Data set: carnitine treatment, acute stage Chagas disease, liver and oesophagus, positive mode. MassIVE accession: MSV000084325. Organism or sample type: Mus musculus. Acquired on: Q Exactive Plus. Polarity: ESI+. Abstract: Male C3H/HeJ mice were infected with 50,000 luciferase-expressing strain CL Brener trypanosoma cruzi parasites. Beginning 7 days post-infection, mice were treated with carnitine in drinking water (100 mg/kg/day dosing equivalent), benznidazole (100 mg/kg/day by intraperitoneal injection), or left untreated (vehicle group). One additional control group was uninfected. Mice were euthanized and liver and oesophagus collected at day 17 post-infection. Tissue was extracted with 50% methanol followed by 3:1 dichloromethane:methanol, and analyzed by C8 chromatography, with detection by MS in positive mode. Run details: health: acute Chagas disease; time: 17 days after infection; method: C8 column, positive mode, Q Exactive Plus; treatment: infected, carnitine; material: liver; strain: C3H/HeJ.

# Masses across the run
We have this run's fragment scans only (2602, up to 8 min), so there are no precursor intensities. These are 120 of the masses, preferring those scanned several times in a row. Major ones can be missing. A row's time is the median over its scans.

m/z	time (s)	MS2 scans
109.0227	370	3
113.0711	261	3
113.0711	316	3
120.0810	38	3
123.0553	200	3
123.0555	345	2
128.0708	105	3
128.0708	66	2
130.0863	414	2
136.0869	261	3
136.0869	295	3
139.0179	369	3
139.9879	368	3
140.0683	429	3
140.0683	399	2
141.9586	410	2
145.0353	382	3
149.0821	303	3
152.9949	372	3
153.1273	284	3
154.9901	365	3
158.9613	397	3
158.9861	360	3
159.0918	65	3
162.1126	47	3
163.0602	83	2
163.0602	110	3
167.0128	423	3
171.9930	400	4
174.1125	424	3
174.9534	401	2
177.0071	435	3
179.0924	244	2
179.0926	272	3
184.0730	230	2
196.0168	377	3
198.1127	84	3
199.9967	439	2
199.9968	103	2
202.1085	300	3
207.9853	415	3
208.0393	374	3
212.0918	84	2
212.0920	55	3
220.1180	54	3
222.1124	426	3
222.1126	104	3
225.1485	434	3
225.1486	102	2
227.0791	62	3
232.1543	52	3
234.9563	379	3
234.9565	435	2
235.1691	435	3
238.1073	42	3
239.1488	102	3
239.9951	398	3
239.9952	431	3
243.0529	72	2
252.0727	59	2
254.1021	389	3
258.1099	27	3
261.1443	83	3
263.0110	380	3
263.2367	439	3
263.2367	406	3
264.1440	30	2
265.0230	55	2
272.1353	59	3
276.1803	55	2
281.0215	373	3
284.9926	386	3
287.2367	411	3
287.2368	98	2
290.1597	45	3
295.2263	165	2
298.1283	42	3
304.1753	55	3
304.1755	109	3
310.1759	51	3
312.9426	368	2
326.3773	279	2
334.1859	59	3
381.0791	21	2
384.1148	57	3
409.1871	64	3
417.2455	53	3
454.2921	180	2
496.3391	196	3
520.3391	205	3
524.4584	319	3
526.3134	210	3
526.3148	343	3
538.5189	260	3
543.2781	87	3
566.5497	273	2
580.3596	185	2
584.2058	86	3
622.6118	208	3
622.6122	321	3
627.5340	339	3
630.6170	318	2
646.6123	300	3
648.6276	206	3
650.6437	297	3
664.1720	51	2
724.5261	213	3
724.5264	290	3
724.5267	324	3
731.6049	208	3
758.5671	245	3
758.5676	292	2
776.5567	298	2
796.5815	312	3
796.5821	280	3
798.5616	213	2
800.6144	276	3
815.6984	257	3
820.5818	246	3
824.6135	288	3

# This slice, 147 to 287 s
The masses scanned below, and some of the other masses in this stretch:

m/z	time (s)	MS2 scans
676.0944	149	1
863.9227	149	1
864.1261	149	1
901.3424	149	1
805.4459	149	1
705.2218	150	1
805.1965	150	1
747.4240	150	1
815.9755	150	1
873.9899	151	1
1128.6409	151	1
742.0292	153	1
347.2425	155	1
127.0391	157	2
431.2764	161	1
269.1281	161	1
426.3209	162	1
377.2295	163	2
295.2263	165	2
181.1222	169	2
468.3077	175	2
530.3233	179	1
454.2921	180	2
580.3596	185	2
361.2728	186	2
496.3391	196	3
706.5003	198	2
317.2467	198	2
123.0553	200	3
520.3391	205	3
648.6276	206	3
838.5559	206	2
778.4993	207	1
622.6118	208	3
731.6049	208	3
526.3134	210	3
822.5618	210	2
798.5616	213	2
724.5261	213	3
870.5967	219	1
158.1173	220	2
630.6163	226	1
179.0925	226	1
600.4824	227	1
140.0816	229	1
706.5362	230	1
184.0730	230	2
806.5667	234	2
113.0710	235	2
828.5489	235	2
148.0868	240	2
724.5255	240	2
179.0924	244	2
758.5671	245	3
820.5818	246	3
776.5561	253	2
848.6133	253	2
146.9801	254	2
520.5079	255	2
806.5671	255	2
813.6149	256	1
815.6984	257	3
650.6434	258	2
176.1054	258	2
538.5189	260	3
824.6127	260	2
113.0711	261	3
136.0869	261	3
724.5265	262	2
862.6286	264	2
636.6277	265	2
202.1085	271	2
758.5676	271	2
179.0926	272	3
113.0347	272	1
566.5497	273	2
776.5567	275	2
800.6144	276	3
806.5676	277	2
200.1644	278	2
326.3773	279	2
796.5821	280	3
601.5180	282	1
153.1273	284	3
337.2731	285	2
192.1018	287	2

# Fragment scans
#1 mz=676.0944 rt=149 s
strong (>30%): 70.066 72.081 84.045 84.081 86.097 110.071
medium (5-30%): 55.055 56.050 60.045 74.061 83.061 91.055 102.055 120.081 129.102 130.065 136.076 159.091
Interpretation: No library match. No confident formula. Small ions: 130.065 C9H8N+, 120.081 C8H10N+, 110.071 C5H8N3+, 102.055 C4H8NO2+, 91.055 C7H7+, 86.097 C5H12N+, 84.081 C5H10N+, 84.045 C4H6NO+, 83.061 C4H7N2+, 74.061 C3H8NO+, 72.081 C4H10N+, 70.066 C4H8N+, 60.045 C2H6NO+, 56.050 C3H6N+, 55.055 C4H7+. Often a marker: 120.081 (phenylalanine immonium), 110.071 (histidine immonium), 86.097 (leucine or isoleucine immonium); isomers are possible.

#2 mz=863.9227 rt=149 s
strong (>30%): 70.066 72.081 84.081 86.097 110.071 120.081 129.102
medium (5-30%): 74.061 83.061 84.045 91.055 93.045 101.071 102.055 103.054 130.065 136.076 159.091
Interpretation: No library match. No confident formula. Small ions: 159.091 C10H11N2+, 130.065 C9H8N+, 120.081 C8H10N+, 110.071 C5H8N3+, 103.054 C8H7+, 102.055 C4H8NO2+, 101.071 C4H9N2O+, 93.045 C5H5N2+, 91.055 C7H7+, 86.097 C5H12N+, 84.081 C5H10N+, 84.045 C4H6NO+, 83.061 C4H7N2+, 74.061 C3H8NO+, 72.081 C4H10N+, 70.066 C4H8N+. Often a marker: 120.081 (phenylalanine immonium), 110.071 (histidine immonium), 86.097 (leucine or isoleucine immonium); isomers are possible.

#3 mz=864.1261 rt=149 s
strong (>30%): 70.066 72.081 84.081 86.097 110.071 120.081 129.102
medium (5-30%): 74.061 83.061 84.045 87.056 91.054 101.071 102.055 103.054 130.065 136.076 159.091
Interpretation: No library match. No confident formula. Small ions: 159.091 C10H11N2+, 130.065 C9H8N+, 120.081 C8H10N+, 110.071 C5H8N3+, 103.054 C8H7+, 102.055 C4H8NO2+, 101.071 C4H9N2O+, 91.054 C7H7+, 87.056 C3H7N2O+, 86.097 C5H12N+, 84.081 C5H10N+, 84.045 C4H6NO+, 83.061 C4H7N2+, 74.061 C3H8NO+, 72.081 C4H10N+, 70.066 C4H8N+. Often a marker: 120.081 (phenylalanine immonium), 110.071 (histidine immonium), 86.097 (leucine or isoleucine immonium); isomers are possible.

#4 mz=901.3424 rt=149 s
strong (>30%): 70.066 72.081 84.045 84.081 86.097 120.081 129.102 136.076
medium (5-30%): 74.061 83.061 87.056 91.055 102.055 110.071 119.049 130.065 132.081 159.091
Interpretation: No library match. No confident formula. Small ions: 159.091 C10H11N2+, 132.081 C9H10N+, 130.065 C9H8N+, 120.081 C8H10N+, 110.071 C5H8N3+, 102.055 C4H8NO2+, 91.055 C7H7+, 87.056 C3H7N2O+, 86.097 C5H12N+, 84.081 C5H10N+, 84.045 C4H6NO+, 83.061 C4H7N2+, 74.061 C3H8NO+, 72.081 C4H10N+, 70.066 C4H8N+. Often a marker: 159.091 (tryptophan immonium), 120.081 (phenylalanine immonium), 110.071 (histidine immonium); isomers are possible.

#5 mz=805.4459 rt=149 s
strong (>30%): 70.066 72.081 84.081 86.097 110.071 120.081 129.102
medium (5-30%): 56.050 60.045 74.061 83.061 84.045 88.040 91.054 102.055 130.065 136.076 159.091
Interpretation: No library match. No confident formula. Small ions: 159.091 C10H11N2+, 130.065 C9H8N+, 120.081 C8H10N+, 110.071 C5H8N3+, 102.055 C4H8NO2+, 91.054 C7H7+, 88.040 C3H6NO2+, 86.097 C5H12N+, 84.081 C5H10N+, 84.045 C4H6NO+, 83.061 C4H7N2+, 74.061 C3H8NO+, 72.081 C4H10N+, 70.066 C4H8N+, 60.045 C2H6NO+, 56.050 C3H6N+. Often a marker: 120.081 (phenylalanine immonium), 110.071 (histidine immonium), 86.097 (leucine or isoleucine immonium); isomers are possible.

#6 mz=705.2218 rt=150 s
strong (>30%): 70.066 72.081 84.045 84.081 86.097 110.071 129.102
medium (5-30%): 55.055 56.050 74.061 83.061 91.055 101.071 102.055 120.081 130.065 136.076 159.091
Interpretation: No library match. Candidate ion formulas, none certain: C24H42N4O18P+ 0.29. Small ions: 159.091 C10H11N2+, 130.065 C9H8N+, 120.081 C8H10N+, 110.071 C5H8N3+, 102.055 C4H8NO2+, 101.071 C4H9N2O+, 91.055 C7H7+, 86.097 C5H12N+, 84.081 C5H10N+, 84.045 C4H6NO+, 83.061 C4H7N2+, 74.061 C3H8NO+, 72.081 C4H10N+, 70.066 C4H8N+, 56.050 C3H6N+, 55.055 C4H7+. Often a marker: 120.081 (phenylalanine immonium), 110.071 (histidine immonium), 86.097 (leucine or isoleucine immonium); isomers are possible.

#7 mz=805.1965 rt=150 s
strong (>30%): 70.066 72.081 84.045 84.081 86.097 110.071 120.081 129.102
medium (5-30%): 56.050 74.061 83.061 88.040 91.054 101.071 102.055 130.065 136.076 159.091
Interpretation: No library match. No confident formula. Small ions: 159.091 C10H11N2+, 130.065 C9H8N+, 120.081 C8H10N+, 110.071 C5H8N3+, 102.055 C4H8NO2+, 101.071 C4H9N2O+, 91.054 C7H7+, 88.040 C3H6NO2+, 86.097 C5H12N+, 84.081 C5H10N+, 84.045 C4H6NO+, 83.061 C4H7N2+, 74.061 C3H8NO+, 72.081 C4H10N+, 70.066 C4H8N+, 56.050 C3H6N+. Often a marker: 120.081 (phenylalanine immonium), 110.071 (histidine immonium), 86.097 (leucine or isoleucine immonium); isomers are possible.

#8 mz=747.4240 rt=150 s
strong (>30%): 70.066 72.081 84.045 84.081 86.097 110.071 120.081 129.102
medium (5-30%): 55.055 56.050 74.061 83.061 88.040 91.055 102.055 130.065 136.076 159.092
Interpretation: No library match. No confident formula. Small ions: 159.092 C10H11N2+, 130.065 C9H8N+, 120.081 C8H10N+, 110.071 C5H8N3+, 102.055 C4H8NO2+, 91.055 C7H7+, 88.040 C3H6NO2+, 86.097 C5H12N+, 84.081 C5H10N+, 84.045 C4H6NO+, 83.061 C4H7N2+, 74.061 C3H8NO+, 72.081 C4H10N+, 70.066 C4H8N+, 56.050 C3H6N+, 55.055 C4H7+. Often a marker: 120.081 (phenylalanine immonium), 110.071 (histidine immonium), 86.097 (leucine or isoleucine immonium); isomers are possible.

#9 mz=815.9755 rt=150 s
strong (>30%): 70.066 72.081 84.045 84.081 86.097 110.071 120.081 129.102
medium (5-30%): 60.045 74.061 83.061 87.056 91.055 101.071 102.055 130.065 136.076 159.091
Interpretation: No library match. No confident formula. Small ions: 159.091 C10H11N2+, 130.065 C9H8N+, 120.081 C8H10N+, 110.071 C5H8N3+, 102.055 C4H8NO2+, 101.071 C4H9N2O+, 91.055 C7H7+, 87.056 C3H7N2O+, 86.097 C5H12N+, 84.081 C5H10N+, 84.045 C4H6NO+, 83.061 C4H7N2+, 74.061 C3H8NO+, 72.081 C4H10N+, 70.066 C4H8N+, 60.045 C2H6NO+. Often a marker: 120.081 (phenylalanine immonium), 110.071 (histidine immonium), 86.097 (leucine or isoleucine immonium); isomers are possible.

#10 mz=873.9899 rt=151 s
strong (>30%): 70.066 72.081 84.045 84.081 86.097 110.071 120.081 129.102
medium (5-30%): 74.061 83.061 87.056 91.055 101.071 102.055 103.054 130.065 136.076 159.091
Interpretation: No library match. No confident formula. Small ions: 159.091 C10H11N2+, 130.065 C9H8N+, 120.081 C8H10N+, 110.071 C5H8N3+, 103.054 C8H7+, 102.055 C4H8NO2+, 101.071 C4H9N2O+, 91.055 C7H7+, 87.056 C3H7N2O+, 86.097 C5H12N+, 84.081 C5H10N+, 84.045 C4H6NO+, 83.061 C4H7N2+, 74.061 C3H8NO+, 72.081 C4H10N+, 70.066 C4H8N+. Often a marker: 120.081 (phenylalanine immonium), 110.071 (histidine immonium), 86.097 (leucine or isoleucine immonium); isomers are possible.

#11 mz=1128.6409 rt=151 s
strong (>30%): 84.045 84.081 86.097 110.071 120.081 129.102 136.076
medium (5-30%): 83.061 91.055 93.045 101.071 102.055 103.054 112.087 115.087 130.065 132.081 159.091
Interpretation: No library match. No confident formula. Small ions: 159.091 C10H11N2+, 132.081 C9H10N+, 130.065 C9H8N+, 120.081 C8H10N+, 115.087 C5H11N2O+, 112.087 C5H10N3+, 110.071 C5H8N3+, 103.054 C8H7+, 102.055 C4H8NO2+, 101.071 C4H9N2O+, 93.045 C5H5N2+, 91.055 C7H7+, 86.097 C5H12N+, 84.081 C5H10N+, 84.045 C4H6NO+, 83.061 C4H7N2+. Often a marker: 159.091 (tryptophan immonium), 120.081 (phenylalanine immonium), 110.071 (histidine immonium); isomers are possible.

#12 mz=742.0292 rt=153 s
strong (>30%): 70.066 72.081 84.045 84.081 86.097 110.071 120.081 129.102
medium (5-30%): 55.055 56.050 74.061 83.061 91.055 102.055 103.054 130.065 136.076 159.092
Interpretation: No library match. No confident formula. Small ions: 159.092 C10H11N2+, 130.065 C9H8N+, 120.081 C8H10N+, 110.071 C5H8N3+, 103.054 C8H7+, 102.055 C4H8NO2+, 91.055 C7H7+, 86.097 C5H12N+, 84.081 C5H10N+, 84.045 C4H6NO+, 83.061 C4H7N2+, 74.061 C3H8NO+, 72.081 C4H10N+, 70.066 C4H8N+, 56.050 C3H6N+, 55.055 C4H7+. Often a marker: 120.081 (phenylalanine immonium), 110.071 (histidine immonium), 86.097 (leucine or isoleucine immonium); isomers are possible.

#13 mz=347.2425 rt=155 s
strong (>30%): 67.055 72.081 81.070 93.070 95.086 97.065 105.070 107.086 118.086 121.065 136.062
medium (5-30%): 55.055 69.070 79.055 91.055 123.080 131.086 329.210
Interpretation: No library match. No confident formula. Small ions: 131.086 C10H11+, 118.086 C5H12NO2+, 107.086 C8H11+, 105.070 C8H9+, 97.065 C6H9O+, 95.086 C7H11+, 93.070 C7H9+, 91.055 C7H7+, 81.070 C6H9+, 79.055 C6H7+, 72.081 C4H10N+, 69.070 C5H9+, 67.055 C5H7+, 55.055 C4H7+. Often a marker: 91.055 (benzyl or tropylium); isomers are possible.

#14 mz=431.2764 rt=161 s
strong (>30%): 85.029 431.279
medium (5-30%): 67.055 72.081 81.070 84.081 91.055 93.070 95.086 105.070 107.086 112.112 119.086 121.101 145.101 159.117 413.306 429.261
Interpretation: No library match. No confident formula. Small ions: 159.117 C12H15+, 145.101 C11H13+, 121.101 C9H13+, 119.086 C9H11+, 112.112 C7H14N+, 107.086 C8H11+, 105.070 C8H9+, 95.086 C7H11+, 93.070 C7H9+, 91.055 C7H7+, 85.029 C4H5O2+, 84.081 C5H10N+, 81.070 C6H9+, 72.081 C4H10N+, 67.055 C5H7+. Often a marker: 91.055 (benzyl or tropylium), 84.081 (lysine or pipecolate immonium); isomers are possible.

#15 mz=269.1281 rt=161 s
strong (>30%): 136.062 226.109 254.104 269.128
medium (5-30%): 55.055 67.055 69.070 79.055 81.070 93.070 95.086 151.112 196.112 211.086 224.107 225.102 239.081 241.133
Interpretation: Ion formula probably C16H17N2O2+. The call may need more than this one scan. Confidence 0.53.
Assigned peaks: m/z 269.128 C16H17N2O2+ precursor; m/z 254.104 C15H14N2O2+•; m/z 241.133 C15H17N2O+ loss of CO; m/z 239.081 C14H11N2O2+ loss of C2H6; m/z 226.109 C14H14N2O+•; m/z 225.102 C14H13N2O+ loss of C2H4O; m/z 224.107 C15H14NO+ loss of CH3NO; m/z 211.086 C13H11N2O+ loss of C3H6O; m/z 196.112 C14H14N+ loss of C2H3NO2; m/z 95.086 C7H11+; m/z 93.070 C7H9+; m/z 81.070 C6H9+; m/z 79.055 C6H7+; m/z 69.070 C5H9+; m/z 67.055 C5H7+; m/z 55.055 C4H7+

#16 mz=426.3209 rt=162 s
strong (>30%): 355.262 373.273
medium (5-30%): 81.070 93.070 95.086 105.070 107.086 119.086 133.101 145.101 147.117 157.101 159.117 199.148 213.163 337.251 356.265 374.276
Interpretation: C24H40O5, seen as [M+NH4]+. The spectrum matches cholic acid, CC(CCC(=O)O)C1CCC2C3C(O)CC4CC(O)CCC4(C)C3CC(O)C12C (MSI level 2).
Assigned peaks: m/z 373.273 C24H37O3+ loss of 2 H2O + NH3; m/z 355.262 C24H35O2+; m/z 213.163 C16H21+; m/z 199.148 C15H19+; m/z 159.117 C12H15+; m/z 157.101 C12H13+; m/z 147.117 C11H15+; m/z 145.101 C11H13+; m/z 133.101 C10H13+; m/z 119.086 C9H11+; m/z 107.086 C8H11+; m/z 105.070 C8H9+; m/z 95.086 C7H11+; m/z 93.070 C7H9+; m/z 81.070 C6H9+

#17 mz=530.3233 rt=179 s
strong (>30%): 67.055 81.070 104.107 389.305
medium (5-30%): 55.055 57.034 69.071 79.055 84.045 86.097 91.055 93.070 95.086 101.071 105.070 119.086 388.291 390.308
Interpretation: Likely formula C27H48NO7P ([M+H]+, ion C27H49NO7P+). Confidence 0.95.
Assigned peaks: m/z 389.305 C25H41O3+; m/z 119.086 C9H11+; m/z 105.070 C8H9+; m/z 104.107 C5H14NO+; m/z 95.086 C7H11+; m/z 93.070 C7H9+; m/z 91.055 C7H7+; m/z 86.097 C5H12N+; m/z 84.045 C4H6NO+; m/z 81.070 C6H9+; m/z 79.055 C6H7+; m/z 69.071 C5H9+; m/z 67.055 C5H7+; m/z 57.034 C3H5O+; m/z 55.055 C4H7+

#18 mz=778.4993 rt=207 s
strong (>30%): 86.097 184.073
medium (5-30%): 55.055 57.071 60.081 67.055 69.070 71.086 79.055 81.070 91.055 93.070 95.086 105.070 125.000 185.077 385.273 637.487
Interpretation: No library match. No confident formula. Small ions: 105.070 C8H9+, 95.086 C7H11+, 93.070 C7H9+, 91.055 C7H7+, 86.097 C5H12N+, 81.070 C6H9+, 79.055 C6H7+, 71.086 C5H11+, 69.070 C5H9+, 67.055 C5H7+, 60.081 C3H10N+, 57.071 C4H9+, 55.055 C4H7+. Often a marker: 91.055 (benzyl or tropylium); isomers are possible.

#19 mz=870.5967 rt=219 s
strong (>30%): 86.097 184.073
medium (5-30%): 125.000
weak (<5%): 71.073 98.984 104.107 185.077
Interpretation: Ion formula probably C51H85NO8P+. Confidence 0.89. Class: Glycerophospholipids.
Assigned peaks: m/z 184.073 C5H15NO4P+; m/z 125.000 C2H6O4P+; m/z 86.097 C5H12N+

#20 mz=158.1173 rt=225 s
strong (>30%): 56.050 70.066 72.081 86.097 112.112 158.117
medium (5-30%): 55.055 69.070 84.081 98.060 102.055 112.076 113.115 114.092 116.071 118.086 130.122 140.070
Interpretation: Likely formula C8H15NO2 ([M+H]+, ion C8H16NO2+). Confidence 0.84.
Assigned peaks: m/z 158.117 C8H16NO2+ precursor; m/z 130.122 C7H16NO+ loss of CO; m/z 118.086 C5H12NO2+ loss of C3H4; m/z 116.071 C5H10NO2+ loss of C3H6; m/z 114.092 C6H12NO+ loss of C2H4O; m/z 112.112 C7H14N+ loss of CH2O2; m/z 112.076 C6H10NO+ loss of C2H6O; m/z 102.055 C4H8NO2+ loss of C4H8; m/z 98.060 C5H8NO+ loss of C3H8O; m/z 86.097 C5H12N+ loss of C3H4O2; m/z 84.081 C5H10N+ loss of C3H6O2; m/z 72.081 C4H10N+ loss of C4H6O2; m/z 70.066 C4H8N+ loss of C4H8O2; m/z 69.070 C5H9+ loss of C3H7NO2; m/z 56.050 C3H6N+; m/z 55.055 C4H7+
Possible structures for C8H15NO2 [M+H]+ (probability): 2-(ethenylamino)-4-methylpentanoic acid, C=CNC(CC(C)C)C(=O)O, p=0.12; 2-methyl-4-(2-methylpropyl)-1,3-oxazolidin-5-one, CC(C)CC1NC(C)OC1=O, p=0.04; not listed, p=0.84

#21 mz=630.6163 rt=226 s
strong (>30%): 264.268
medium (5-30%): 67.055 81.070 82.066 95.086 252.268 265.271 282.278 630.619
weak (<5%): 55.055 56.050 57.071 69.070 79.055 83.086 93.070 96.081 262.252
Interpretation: Cer 18:1;O2/24:1, C42H81NO3, [M+H-H2O]+; ceramide by its class-specific fragments. Double-bond positions are not determined.
Assigned peaks: m/z 630.619 C42H80NO2+ precursor; m/z 282.278 C18H36NO+; m/z 264.268 C18H34N+; m/z 252.268 C17H34N+; m/z 96.081 C6H10N+; m/z 95.086 C7H11+; m/z 93.070 C7H9+; m/z 82.066 C5H8N+; m/z 81.070 C6H9+; m/z 79.055 C6H7+; m/z 67.055 C5H7+

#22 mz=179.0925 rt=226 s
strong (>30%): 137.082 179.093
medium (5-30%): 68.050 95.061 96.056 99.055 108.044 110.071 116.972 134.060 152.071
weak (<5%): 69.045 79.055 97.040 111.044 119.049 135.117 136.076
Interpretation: Composition C8H11N4O+; not identified further. Confidence 0.98.
Assigned peaks: m/z 179.093 C8H11N4O+ precursor; m/z 137.082 C6H9N4+ loss of C2H2O; m/z 110.071 C5H8N3+ loss of C3H3NO; m/z 108.044 C6H6NO+ loss of C2H5N3; m/z 99.055 C4H7N2O+ loss of C4H4N2; m/z 96.056 C4H6N3+ loss of C4H5NO; m/z 95.061 C5H7N2+ loss of C3H4N2O; m/z 79.055 C6H7+; m/z 69.045 C3H5N2+; m/z 68.050 C4H6N+

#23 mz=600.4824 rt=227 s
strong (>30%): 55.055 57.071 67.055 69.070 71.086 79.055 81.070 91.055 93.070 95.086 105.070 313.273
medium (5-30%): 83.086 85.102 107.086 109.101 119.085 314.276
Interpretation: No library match. Candidate ion formulas, none certain: C34H66NO7+ 0.86. If C34H66NO7+: peaks explained: 313.273 C19H37O3+, 119.085 C9H11+, 109.101 C8H13+, 107.086 C8H11+, 105.070 C8H9+, 95.086 C7H11+, 93.070 C7H9+, 91.055 C7H7+, 85.102 C6H13+, 83.086 C6H11+, 81.070 C6H9+, 79.055 C6H7+, 71.086 C5H11+, 69.070 C5H9+, 67.055 C5H7+, 57.071 C4H9+, 55.055 C4H7+.

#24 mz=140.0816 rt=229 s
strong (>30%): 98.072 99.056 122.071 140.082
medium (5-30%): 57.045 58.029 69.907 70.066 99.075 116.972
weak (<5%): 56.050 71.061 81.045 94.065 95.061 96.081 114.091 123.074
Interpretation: Composition C6H10N3O+; not identified further. Confidence 0.99.
Assigned peaks: m/z 140.082 C6H10N3O+ precursor; m/z 122.071 C6H8N3+ loss of H2O; m/z 99.056 C4H7N2O+ loss of C2H3N; m/z 98.072 C4H8N3+ loss of C2H2O; m/z 70.066 C4H8N+ loss of C2H2N2O; m/z 58.029 C2H4NO+ loss of C4H6N2; m/z 57.045 C2H5N2+ loss of C4H5NO; m/z 56.050 C3H6N+ loss of C3H4N2O

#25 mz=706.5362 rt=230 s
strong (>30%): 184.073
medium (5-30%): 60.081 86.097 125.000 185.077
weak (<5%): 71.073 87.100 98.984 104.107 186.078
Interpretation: phosphatidylcholine; PC 30:0; C38H76NO8P; [M+H]+.
Assigned peaks: m/z 184.073 C5H15NO4P+; m/z 125.000 C2H6O4P+; m/z 86.097 C5H12N+; m/z 60.081 C3H10N+

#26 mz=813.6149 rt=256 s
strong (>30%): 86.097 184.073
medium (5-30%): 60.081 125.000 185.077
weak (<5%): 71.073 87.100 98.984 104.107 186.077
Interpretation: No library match. No confident formula. Small ions: 86.097 C5H12N+, 60.081 C3H10N+.

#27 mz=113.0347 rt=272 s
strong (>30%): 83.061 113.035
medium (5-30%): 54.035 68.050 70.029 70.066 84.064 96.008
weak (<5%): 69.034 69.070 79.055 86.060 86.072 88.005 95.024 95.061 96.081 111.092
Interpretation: Composition C4H5N2O2+; not identified further.

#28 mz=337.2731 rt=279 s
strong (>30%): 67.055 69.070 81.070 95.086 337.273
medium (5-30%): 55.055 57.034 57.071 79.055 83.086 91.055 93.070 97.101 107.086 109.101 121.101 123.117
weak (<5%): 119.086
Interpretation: Probably MG 18:2, C21H38O4, as [M+H-H2O]+. Confidence 0.70.
Assigned peaks: m/z 337.273 C21H37O3+ precursor; m/z 123.117 C9H15+; m/z 121.101 C9H13+; m/z 119.086 C9H11+; m/z 109.101 C8H13+; m/z 107.086 C8H11+; m/z 97.101 C7H13+; m/z 95.086 C7H11+; m/z 93.070 C7H9+; m/z 91.055 C7H7+; m/z 83.086 C6H11+; m/z 81.070 C6H9+; m/z 79.055 C6H7+; m/z 69.070 C5H9+; m/z 67.055 C5H7+; m/z 57.071 C4H9+; m/z 57.034 C3H5O+; m/z 55.055 C4H7+

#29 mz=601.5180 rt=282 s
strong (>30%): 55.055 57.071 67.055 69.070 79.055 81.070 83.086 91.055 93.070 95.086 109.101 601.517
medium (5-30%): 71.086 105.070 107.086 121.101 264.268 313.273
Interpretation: Likely formula C39H70O5 ([M+H-H2O]+, ion C39H69O4+). Confidence 0.90.
Assigned peaks: m/z 601.517 C39H69O4+ precursor; m/z 313.273 C19H37O3+; m/z 121.101 C9H13+; m/z 109.101 C8H13+; m/z 107.086 C8H11+; m/z 105.070 C8H9+; m/z 95.086 C7H11+; m/z 93.070 C7H9+; m/z 91.055 C7H7+; m/z 83.086 C6H11+; m/z 81.070 C6H9+; m/z 79.055 C6H7+; m/z 71.086 C5H11+; m/z 69.070 C5H9+; m/z 67.055 C5H7+; m/z 57.071 C4H9+; m/z 55.055 C4H7+

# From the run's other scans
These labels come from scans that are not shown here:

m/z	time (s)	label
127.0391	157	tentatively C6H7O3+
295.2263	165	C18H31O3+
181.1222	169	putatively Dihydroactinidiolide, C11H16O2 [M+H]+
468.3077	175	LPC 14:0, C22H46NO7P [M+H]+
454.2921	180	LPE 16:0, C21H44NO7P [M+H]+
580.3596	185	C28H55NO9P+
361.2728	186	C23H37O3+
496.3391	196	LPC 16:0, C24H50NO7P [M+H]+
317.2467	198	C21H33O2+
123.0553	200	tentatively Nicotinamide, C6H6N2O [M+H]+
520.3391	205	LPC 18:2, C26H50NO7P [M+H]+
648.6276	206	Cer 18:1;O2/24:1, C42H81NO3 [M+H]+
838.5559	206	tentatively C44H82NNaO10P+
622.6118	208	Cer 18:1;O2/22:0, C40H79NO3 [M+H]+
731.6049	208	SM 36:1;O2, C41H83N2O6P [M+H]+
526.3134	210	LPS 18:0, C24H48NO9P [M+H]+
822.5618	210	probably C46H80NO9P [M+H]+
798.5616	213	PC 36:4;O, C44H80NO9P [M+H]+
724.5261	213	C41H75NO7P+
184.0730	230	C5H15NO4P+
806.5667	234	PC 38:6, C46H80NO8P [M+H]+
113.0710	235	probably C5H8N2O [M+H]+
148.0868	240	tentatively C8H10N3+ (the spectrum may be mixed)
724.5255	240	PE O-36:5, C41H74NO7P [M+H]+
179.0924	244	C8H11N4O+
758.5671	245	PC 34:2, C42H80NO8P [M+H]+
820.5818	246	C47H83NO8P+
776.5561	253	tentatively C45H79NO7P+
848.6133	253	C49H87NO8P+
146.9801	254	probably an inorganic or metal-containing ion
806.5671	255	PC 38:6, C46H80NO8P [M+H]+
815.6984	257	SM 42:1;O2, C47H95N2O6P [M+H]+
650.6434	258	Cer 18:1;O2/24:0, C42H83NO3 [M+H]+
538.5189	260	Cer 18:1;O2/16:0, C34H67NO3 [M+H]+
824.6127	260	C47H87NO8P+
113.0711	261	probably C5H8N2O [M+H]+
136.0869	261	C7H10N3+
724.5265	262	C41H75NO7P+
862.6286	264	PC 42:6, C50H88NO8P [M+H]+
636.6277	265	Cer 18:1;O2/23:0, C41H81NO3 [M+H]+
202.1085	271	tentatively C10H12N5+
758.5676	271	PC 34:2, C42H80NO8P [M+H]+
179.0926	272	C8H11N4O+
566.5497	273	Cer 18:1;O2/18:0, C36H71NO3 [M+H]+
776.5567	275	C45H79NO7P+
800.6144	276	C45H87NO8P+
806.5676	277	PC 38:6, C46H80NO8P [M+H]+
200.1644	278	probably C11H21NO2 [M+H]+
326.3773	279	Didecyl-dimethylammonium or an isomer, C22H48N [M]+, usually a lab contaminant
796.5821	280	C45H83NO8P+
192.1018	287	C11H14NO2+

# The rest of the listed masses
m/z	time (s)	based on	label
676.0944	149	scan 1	unknown
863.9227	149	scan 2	unknown
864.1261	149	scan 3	unknown
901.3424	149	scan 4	unknown
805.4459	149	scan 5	unknown
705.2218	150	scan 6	unknown
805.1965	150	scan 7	unknown
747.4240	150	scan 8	unknown
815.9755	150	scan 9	unknown
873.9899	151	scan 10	unknown
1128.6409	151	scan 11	unknown
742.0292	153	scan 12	unknown
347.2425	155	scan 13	unknown
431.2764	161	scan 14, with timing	probably [M+Na]+ of the molecule that gives 426.3209 (putatively cholic acid)
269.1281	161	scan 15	tentatively C16H17N2O2+
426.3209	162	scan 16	putatively cholic acid, C24H40O5 [M+NH4]+
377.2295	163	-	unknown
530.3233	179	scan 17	probably C27H48NO7P [M+H]+
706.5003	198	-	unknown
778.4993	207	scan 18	unknown
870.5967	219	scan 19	tentatively C51H85NO8P+
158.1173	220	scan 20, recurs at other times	probably C8H15NO2 [M+H]+ (perhaps background, or a peak's tail)
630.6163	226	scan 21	Cer 18:1;O2/24:1, C42H81NO3 [M+H-H2O]+
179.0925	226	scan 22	C8H11N4O+
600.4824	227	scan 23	unknown
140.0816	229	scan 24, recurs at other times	C6H10N3O+ (perhaps background, or a peak's tail)
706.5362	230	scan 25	PC 30:0, C38H76NO8P [M+H]+
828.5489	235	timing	probably [M+Na]+ of the molecule that gives 806.5667 (PC 38:6)
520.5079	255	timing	probably [M+H-H2O]+ of the molecule that gives 538.5189 (Cer 18:1;O2/16:0)
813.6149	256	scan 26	unknown
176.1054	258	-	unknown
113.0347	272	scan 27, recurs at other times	probably C4H5N2O2+ (perhaps background, or a peak's tail)
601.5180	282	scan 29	probably C39H70O5 [M+H-H2O]+
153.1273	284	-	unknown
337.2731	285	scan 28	likely MG 18:2, C21H38O4 [M+H-H2O]+

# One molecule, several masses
- At 162 s, 2 masses probably come from one molecule, putatively cholic acid (C24H40O5): 426.3209 [M+NH4]+ and 431.2764 [M+Na]+.
- At 234 s, 2 masses probably come from one molecule, PC 38:6 (C46H80NO8P): 806.5667 [M+H]+ and 828.5489 [M+Na]+.
- At 260 s, 2 masses probably come from one molecule, Cer 18:1;O2/16:0 (C34H67NO3): 538.5189 [M+H]+ and 520.5079 [M+H-H2O]+.